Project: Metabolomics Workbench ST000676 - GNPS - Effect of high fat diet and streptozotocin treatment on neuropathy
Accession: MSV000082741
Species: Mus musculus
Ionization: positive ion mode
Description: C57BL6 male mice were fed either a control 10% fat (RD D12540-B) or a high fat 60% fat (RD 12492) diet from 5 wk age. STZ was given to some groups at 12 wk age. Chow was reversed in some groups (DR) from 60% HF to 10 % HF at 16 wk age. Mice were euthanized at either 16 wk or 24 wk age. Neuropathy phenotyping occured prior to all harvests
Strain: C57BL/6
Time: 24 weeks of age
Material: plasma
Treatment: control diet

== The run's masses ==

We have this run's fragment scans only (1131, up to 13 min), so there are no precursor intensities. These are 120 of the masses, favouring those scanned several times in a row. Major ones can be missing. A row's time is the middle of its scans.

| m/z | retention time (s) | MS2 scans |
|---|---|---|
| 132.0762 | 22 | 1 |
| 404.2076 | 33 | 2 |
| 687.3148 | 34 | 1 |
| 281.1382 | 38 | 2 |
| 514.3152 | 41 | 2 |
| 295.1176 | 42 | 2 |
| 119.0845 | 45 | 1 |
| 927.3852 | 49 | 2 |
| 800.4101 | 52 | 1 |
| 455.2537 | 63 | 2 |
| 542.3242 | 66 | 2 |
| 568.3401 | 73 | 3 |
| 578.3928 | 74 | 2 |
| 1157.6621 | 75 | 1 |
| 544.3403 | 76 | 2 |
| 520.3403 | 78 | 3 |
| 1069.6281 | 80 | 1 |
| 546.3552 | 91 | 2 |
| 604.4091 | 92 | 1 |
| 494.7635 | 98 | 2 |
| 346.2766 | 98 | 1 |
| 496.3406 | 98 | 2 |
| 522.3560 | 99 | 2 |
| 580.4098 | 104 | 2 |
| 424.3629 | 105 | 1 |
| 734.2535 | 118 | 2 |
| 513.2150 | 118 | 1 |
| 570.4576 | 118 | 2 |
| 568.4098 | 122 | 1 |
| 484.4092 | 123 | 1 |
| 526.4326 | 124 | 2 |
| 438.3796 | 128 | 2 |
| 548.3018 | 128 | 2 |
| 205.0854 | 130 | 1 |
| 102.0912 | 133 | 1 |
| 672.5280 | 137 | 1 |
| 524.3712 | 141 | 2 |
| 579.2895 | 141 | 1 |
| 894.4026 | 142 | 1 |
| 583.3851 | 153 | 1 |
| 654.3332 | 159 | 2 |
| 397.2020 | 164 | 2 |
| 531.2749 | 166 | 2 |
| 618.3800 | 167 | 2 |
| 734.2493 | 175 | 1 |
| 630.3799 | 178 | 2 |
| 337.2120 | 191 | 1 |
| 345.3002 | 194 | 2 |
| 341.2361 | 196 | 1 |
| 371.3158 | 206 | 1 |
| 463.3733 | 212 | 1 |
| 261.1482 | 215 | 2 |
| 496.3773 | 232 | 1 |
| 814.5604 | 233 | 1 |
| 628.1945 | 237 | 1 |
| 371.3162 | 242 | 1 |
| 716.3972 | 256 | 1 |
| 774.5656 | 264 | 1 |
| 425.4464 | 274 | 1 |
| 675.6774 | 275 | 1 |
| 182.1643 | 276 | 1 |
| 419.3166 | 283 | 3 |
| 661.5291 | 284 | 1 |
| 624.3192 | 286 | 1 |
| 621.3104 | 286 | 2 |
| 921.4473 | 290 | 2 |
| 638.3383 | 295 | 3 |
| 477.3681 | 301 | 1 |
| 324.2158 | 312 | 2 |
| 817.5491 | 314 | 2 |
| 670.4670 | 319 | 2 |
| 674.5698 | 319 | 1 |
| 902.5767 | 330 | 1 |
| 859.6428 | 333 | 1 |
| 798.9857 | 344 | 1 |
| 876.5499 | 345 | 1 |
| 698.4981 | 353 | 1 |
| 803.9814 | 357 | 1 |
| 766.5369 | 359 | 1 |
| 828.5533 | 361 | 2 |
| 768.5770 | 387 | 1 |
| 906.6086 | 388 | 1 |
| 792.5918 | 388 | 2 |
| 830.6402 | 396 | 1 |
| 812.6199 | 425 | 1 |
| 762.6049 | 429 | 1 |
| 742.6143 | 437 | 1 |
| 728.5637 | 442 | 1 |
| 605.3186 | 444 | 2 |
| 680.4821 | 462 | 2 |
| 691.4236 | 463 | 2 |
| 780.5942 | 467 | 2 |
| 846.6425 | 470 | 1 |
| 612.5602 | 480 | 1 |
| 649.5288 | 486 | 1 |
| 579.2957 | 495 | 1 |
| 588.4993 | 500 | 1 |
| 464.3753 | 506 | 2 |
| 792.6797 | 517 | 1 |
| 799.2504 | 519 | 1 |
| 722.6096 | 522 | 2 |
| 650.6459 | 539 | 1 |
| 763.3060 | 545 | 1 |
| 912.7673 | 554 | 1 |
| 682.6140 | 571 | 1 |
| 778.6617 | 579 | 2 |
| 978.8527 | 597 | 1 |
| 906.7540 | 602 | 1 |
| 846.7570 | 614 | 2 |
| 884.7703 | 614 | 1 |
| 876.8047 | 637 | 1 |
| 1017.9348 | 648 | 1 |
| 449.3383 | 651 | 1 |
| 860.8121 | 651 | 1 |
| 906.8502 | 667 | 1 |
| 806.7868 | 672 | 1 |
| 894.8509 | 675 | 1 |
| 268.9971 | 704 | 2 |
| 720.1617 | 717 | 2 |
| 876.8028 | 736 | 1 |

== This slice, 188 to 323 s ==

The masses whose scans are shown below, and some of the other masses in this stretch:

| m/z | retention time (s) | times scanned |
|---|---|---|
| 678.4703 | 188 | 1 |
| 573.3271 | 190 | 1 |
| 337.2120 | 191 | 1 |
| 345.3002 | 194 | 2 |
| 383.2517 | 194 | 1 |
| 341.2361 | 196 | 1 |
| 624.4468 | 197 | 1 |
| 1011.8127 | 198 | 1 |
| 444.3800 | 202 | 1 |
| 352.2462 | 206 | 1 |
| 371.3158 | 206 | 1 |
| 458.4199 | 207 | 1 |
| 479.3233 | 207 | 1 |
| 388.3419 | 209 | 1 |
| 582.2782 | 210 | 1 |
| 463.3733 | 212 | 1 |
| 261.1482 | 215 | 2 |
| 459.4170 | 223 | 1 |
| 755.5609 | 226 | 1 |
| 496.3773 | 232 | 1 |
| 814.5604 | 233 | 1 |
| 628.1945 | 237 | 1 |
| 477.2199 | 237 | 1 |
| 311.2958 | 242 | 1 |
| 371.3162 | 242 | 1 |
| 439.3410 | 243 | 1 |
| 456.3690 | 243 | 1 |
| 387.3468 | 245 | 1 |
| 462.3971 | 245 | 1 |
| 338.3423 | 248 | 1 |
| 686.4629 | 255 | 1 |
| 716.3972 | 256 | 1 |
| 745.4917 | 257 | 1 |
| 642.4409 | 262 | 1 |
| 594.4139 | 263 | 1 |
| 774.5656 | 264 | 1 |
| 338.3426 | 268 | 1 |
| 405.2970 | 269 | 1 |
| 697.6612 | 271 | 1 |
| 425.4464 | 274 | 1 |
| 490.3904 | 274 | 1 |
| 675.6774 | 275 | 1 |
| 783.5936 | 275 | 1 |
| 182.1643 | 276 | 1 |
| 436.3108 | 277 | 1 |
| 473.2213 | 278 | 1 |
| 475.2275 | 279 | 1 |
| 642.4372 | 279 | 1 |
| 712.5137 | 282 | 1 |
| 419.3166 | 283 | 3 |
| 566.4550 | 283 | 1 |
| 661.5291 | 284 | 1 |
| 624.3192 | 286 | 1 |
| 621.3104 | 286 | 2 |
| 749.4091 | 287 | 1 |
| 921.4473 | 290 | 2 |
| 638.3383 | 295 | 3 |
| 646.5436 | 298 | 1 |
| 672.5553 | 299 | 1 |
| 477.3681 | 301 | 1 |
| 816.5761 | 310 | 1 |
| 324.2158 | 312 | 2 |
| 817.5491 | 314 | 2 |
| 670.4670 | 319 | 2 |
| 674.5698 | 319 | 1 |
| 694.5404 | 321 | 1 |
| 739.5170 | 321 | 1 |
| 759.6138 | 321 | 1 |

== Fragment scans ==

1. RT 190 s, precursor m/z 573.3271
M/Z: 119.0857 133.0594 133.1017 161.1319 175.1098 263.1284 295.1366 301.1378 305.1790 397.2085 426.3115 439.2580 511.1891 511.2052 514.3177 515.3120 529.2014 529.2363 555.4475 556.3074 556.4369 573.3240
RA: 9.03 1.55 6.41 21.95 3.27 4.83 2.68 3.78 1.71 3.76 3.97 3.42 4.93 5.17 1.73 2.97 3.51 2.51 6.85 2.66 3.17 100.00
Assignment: Fragments with one fitting formula: 161.1319 C12H17+, 133.1017 C10H13+, 119.0857 C9H11+.

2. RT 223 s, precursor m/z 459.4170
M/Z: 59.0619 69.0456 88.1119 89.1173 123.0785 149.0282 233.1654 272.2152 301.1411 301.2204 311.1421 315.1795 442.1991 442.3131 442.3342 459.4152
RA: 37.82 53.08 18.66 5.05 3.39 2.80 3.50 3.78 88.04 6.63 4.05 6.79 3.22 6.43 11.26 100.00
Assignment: Fragments with one fitting formula: 88.1119 C5H14N+, 69.0456 C3H5N2+.

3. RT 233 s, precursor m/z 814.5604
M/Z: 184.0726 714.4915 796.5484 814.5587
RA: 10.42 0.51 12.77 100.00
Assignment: Probably PC 36:4;O2, C44H80NO10P, as [M+H]+. Confidence 0.82.
Annotated peaks: 814.5587 = C44H81NO10P+ (precursor); 796.5484 = C44H79NO9P+ (loss of H2O); 184.0726 = C5H15NO4P+

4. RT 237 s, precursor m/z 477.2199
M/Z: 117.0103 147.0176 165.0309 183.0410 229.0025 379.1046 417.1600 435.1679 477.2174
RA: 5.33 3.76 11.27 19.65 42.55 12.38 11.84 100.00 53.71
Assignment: Best ion formula, uncertain: C22H39O7P2+. Confidence 0.74. Likely class: Benzene and substituted derivatives.
Annotated peaks: 477.2174 = C22H39O7P2+ (precursor); 435.1679 = C19H33O7P2+ (loss of C3H6); 417.1600 = C19H31O6P2+ (loss of C3H8O); 379.1046 = C15H25O7P2+ (loss of C7H14); 229.0025 = C5H11O6P2+; 165.0309 = C5H10O4P+

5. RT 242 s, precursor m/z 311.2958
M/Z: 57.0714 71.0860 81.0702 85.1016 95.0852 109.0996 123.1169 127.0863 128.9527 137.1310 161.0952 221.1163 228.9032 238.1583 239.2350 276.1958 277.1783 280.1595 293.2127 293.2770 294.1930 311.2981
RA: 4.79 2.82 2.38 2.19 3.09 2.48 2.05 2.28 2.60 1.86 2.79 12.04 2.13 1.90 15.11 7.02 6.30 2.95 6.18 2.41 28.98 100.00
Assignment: Fragments with one fitting formula: 123.1169 C9H15+, 95.0852 C7H11+, 85.1016 C6H13+, 81.0702 C6H9+, 71.0860 C5H11+.

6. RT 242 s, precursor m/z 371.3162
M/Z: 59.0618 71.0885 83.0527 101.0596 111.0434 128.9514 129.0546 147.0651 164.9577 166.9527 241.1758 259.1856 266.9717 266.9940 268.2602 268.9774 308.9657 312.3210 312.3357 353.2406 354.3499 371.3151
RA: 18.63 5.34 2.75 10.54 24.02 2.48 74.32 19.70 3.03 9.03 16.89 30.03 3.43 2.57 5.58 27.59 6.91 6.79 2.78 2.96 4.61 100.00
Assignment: Tentatively Di(2-ethylhexyl) adipate, CCCCC(CC)COC(=O)CCCCC(=O)OCC(CC)CCCC (C22H42O4, [M+H]+). Confidence 0.50. Likely class: Fatty Acyls. A better scan would help confirm this.
Candidates for C22H42O4 [M+H]+, with the chance of each: Di(2-ethylhexyl) adipate, CCCCC(CC)COC(=O)CCCCC(=O)OCC(CC)CCCC, p=0.50; Dioctyl adipate, CCCCCCCCOC(=O)CCCCC(=O)OCCCCCCCC, p=0.11; other, p=0.39
Annotated peaks: 371.3151 = C22H43O4+ (precursor); 147.0651 = C6H11O4+; 129.0546 = C6H9O3+; 111.0434 = C6H7O2+; 101.0596 = C5H9O2+

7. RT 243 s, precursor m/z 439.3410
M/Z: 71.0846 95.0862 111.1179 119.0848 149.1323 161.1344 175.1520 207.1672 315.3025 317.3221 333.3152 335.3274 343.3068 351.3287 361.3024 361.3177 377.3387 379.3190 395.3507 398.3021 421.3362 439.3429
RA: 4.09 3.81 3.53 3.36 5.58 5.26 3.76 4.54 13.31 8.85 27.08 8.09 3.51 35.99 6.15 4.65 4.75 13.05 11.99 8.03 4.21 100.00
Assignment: Best ion formula, uncertain: C26H47O5+. A better scan would help confirm this. Confidence 0.74.
Annotated peaks: 439.3429 = C26H47O5+ (precursor); 395.3507 = C25H47O3+ (loss of CO2); 379.3190 = C24H43O3+ (loss of C2H4O2); 377.3387 = C25H45O2+ (loss of CH2O3); 333.3152 = C23H41O+; 315.3025 = C23H39+; 149.1323 = C11H17+; 119.0848 = C9H11+; 95.0862 = C7H11+; 71.0846 = C5H11+

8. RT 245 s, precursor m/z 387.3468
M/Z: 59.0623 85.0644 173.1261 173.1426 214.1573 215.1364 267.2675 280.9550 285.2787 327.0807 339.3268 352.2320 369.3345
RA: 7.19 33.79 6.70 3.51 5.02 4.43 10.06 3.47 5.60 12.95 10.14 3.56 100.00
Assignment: Ranked ion formulas (unconfirmed): C23H47O4+ 0.96. Top candidate: [M+H]+ of C23H46O4. Under C23H47O4+: fragment formulas: 369.3345 C23H45O3+, 339.3268 C22H43O2+, 285.2787 C18H37O2+, 267.2675 C18H35O+, 85.0644 C5H9O+. Losses from the precursor: H2O to 369.3345.

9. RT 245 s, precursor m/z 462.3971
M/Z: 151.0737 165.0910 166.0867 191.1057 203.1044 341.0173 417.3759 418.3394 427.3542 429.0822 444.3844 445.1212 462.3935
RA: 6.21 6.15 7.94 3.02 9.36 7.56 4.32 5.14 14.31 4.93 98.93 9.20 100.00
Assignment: Best ion formula, uncertain: C29H52NO3+. Confidence 0.67.
Annotated peaks: 462.3935 = C29H52NO3+ (precursor); 444.3844 = C29H50NO2+ (loss of H2O); 427.3542 = C29H47O2+ (loss of H2O + NH3); 166.0867 = C9H12NO2+; 165.0910 = C10H13O2+

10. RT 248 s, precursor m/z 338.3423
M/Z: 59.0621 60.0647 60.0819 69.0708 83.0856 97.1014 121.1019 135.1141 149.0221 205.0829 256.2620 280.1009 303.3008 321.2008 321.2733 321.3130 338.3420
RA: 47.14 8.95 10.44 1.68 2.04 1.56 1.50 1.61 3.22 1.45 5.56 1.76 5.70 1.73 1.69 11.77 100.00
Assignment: Ion formula C22H44NO+; adduct and structure open.

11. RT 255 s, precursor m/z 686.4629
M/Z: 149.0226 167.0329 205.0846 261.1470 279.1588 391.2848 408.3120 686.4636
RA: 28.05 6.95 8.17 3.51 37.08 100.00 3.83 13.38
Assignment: Best ion formula, uncertain: C40H64NO8+. This ion alone may not settle the call. Confidence 0.78.
Annotated peaks: 686.4636 = C40H64NO8+ (precursor); 391.2848 = C24H39O4+; 279.1588 = C16H23O4+; 205.0846 = C12H13O3+; 167.0329 = C8H7O4+; 149.0226 = C8H5O3+

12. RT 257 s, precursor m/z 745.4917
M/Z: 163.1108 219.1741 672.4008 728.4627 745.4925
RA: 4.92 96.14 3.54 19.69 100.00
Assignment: Tentatively CC(C)(C)c1cc(Cn2c(=O)n(Cc3cc(C(C)(C)C)c(O)c(C(C)(C)C)c3)c(=O)n(Cc3cc(C(C)(C)C)c(O)c(C(C)(C)C)c3)c2=O)ccc1O (C44H61N3O6, [M+NH4]+). Confidence 0.67. Likely class: Benzene and substituted derivatives.
Candidates for C44H61N3O6 [M+NH4]+, with the chance of each: CC(C)(C)c1cc(Cn2c(=O)n(Cc3cc(C(C)(C)C)c(O)c(C(C)(C)C)c3)c(=O)n(Cc3cc(C(C)(C)C)c(O)c(C(C)(C)C)c3)c2=O)ccc1O, p=0.67; other, p=0.33
Annotated peaks: 745.4925 = C44H65N4O6+ (precursor); 728.4627 = C44H62N3O6+ (loss of NH3); 219.1741 = C15H23O+; 163.1108 = C11H15O+

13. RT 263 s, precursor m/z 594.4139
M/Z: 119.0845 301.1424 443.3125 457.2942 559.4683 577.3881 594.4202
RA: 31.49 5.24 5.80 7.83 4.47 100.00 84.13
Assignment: Ranked ion formulas (unconfirmed): C30H61NO8P+ 0.30; C37H56NO5+ 0.12.

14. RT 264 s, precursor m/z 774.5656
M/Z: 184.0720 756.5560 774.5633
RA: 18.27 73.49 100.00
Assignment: Probably PC 34:2;O, C42H80NO9P, as [M+H]+. Confidence 0.75.
Annotated peaks: 774.5633 = C42H81NO9P+ (precursor); 756.5560 = C42H79NO8P+ (loss of H2O); 184.0720 = C5H15NO4P+

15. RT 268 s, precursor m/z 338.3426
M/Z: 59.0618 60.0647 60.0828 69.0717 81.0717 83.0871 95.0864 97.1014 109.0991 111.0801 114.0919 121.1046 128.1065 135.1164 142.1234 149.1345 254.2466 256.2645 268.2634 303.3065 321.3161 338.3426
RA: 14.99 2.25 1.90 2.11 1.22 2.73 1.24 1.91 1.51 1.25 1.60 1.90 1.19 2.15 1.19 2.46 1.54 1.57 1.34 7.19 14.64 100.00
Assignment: Ion formula C22H44NO+; adduct and structure open.

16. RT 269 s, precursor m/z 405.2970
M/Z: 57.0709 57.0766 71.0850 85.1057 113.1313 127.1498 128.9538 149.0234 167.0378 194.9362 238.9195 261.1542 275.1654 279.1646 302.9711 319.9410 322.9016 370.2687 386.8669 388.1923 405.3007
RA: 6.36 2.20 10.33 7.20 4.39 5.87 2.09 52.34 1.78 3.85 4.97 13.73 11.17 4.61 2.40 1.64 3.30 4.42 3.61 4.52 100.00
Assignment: Fragments with one fitting formula: 113.1313 C8H17+, 71.0850 C5H11+.

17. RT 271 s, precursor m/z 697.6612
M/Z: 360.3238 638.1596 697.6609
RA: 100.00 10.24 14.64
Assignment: Best ion formula, uncertain: C44H86N2NaO2+. This ion alone may not settle the call. Confidence 0.83.

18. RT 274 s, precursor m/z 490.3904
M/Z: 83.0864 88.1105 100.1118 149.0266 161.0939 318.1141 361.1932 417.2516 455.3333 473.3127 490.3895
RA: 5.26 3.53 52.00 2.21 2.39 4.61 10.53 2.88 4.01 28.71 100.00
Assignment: Best ion formula, uncertain: C30H52NO4+. A better scan would help confirm this. Confidence 0.85.
Annotated peaks: 490.3895 = C30H52NO4+ (precursor); 100.1118 = C6H14N+; 83.0864 = C6H11+

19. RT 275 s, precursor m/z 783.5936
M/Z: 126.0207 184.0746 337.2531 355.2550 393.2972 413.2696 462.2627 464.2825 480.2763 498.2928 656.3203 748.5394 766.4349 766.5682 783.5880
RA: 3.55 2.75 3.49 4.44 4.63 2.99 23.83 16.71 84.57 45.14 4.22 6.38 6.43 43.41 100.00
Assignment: Ion C44H83N2O7S+, likely [M+NH4]+ of C44H79NO7S; structure open.

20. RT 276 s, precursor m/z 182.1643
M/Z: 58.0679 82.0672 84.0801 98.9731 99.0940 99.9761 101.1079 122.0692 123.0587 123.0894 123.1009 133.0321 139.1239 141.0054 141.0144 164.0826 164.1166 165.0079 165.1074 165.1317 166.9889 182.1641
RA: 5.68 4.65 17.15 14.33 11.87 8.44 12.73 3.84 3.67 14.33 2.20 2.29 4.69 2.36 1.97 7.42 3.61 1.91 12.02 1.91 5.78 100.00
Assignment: Best ion formula, uncertain: C10H20N3+. This spectrum alone may not be enough to confirm it.

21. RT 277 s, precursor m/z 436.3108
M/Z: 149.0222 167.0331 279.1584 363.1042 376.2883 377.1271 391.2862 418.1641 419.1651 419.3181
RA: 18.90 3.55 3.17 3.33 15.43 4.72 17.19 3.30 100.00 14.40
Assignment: Losses from the precursor: CH3NO to 391.2862, C2H4O2 to 376.2883.

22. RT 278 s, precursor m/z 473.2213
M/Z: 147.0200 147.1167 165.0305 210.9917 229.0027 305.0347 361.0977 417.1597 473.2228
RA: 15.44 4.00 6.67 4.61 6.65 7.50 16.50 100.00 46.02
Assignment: Ranked ion formulas (unconfirmed): C23H39O6P2+ 0.09.

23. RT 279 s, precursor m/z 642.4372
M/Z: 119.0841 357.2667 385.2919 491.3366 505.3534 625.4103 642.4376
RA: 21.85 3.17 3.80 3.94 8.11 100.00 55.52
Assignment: Ranked ion formulas (unconfirmed): C38H60NO7+ 0.71. Under C38H60NO7+: fragments: 625.4103 C38H57O7+, 505.3534 C30H49O6+, 119.0841 C9H11+. Losses from the precursor: NH3 to 625.4103.

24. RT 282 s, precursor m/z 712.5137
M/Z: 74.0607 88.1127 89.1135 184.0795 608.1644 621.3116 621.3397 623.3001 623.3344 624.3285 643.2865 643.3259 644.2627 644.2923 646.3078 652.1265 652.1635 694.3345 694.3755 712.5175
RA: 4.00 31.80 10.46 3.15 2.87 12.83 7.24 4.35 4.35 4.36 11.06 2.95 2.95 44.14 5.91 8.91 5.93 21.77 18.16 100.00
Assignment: Fragments with one fitting formula: 88.1127 C5H14N+, 74.0607 C3H8NO+.

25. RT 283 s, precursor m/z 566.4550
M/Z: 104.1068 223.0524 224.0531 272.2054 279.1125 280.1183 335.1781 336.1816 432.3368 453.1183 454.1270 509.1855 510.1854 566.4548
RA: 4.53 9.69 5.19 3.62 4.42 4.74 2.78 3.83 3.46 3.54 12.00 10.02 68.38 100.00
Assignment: Best ion formula, uncertain: C30H65NO6P+.

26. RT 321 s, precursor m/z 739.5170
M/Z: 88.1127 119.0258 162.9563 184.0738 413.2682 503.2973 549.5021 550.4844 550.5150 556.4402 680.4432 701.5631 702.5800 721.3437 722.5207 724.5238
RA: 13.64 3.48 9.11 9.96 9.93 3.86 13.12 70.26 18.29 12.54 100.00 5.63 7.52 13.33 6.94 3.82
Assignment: Losses from the precursor: C3H9N to 680.4432. Fragments with one fitting formula: 88.1127 C5H14N+.

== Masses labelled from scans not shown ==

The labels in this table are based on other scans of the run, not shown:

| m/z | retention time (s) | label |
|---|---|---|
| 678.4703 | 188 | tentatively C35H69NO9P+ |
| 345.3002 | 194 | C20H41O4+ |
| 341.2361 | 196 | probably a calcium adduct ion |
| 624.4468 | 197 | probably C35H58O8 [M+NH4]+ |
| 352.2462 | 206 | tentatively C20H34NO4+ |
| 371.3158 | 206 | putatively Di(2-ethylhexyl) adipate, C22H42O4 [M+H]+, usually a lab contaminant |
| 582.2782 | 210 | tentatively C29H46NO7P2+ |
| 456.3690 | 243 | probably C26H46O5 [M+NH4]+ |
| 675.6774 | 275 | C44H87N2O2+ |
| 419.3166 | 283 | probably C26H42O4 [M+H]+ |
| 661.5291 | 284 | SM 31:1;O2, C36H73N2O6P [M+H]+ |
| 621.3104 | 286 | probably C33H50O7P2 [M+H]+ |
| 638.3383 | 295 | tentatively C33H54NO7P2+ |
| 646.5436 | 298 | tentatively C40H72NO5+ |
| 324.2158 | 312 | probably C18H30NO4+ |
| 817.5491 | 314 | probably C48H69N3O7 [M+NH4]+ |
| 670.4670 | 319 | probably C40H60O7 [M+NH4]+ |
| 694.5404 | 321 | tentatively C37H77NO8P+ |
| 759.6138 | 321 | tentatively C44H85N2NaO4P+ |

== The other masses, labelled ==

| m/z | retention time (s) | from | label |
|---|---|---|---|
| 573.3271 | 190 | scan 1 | unknown |
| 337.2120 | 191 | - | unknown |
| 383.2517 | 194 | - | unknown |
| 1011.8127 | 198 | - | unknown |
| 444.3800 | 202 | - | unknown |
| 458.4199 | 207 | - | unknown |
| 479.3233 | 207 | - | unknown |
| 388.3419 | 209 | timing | probably [M+NH4]+ of the molecule that gives 371.3158 (putatively Di(2-ethylhexyl) adipate), usually a lab contaminant |
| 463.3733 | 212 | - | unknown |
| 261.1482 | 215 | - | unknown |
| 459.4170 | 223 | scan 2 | unknown |
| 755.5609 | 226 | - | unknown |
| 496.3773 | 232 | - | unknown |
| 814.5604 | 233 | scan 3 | likely PC 36:4;O2, C44H80NO10P [M+H]+ |
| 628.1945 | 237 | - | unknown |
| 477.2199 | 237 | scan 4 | tentatively C22H39O7P2+ |
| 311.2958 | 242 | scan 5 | unknown |
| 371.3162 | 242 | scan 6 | tentatively Di(2-ethylhexyl) adipate, C22H42O4 [M+H]+, usually a lab contaminant |
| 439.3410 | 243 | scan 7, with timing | probably [M+H]+ of the molecule that gives 456.3690 (C26H46O5) |
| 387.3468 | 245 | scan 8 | unknown |
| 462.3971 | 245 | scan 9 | tentatively C29H52NO3+ |
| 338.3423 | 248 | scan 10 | probably C22H44NO+ |
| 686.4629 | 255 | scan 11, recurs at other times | tentatively C40H64NO8+ (perhaps background, or a peak's tail) |
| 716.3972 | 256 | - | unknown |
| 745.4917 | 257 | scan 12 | tentatively CC(C)(C)c1cc(Cn2c(=O)n(Cc3cc(C(C)(C)C)c(O)c(C(C)(C)C)c3)c(=O)n(Cc3cc(C(C)(C)C)c(O)c(C(C)(C)C)c3)c2=O)ccc1O, C44H61N3O6 [M+NH4]+, usually a lab contaminant |
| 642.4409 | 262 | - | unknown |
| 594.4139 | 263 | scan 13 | unknown |
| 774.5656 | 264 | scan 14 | likely PC 34:2;O, C42H80NO9P [M+H]+ |
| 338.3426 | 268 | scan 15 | probably C22H44NO+ |
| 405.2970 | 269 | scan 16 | unknown |
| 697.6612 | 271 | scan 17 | tentatively C44H86N2NaO2+ |
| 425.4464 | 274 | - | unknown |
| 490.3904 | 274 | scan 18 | tentatively C30H52NO4+ |
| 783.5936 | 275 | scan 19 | probably C44H79NO7S [M+NH4]+ |
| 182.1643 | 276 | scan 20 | tentatively C10H20N3+ |
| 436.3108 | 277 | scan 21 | unknown |
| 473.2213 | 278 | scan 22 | unknown |
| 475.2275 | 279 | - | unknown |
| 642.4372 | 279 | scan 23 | unknown |
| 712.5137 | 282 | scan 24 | unknown |
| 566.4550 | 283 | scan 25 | tentatively C30H65NO6P+ |
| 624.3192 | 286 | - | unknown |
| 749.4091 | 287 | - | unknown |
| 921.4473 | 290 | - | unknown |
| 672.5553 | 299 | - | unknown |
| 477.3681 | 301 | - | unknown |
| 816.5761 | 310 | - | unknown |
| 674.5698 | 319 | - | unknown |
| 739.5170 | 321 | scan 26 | unknown |

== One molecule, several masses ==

- At 206 s, 2 masses probably come from one molecule, putatively Di(2-ethylhexyl) adipate (C22H42O4), usually a lab contaminant: 371.3158 [M+H]+ and 388.3419 [M+NH4]+.
- At 243 s, 2 masses probably come from one molecule, C26H46O5: 456.3690 [M+NH4]+ and 439.3410 [M+H]+.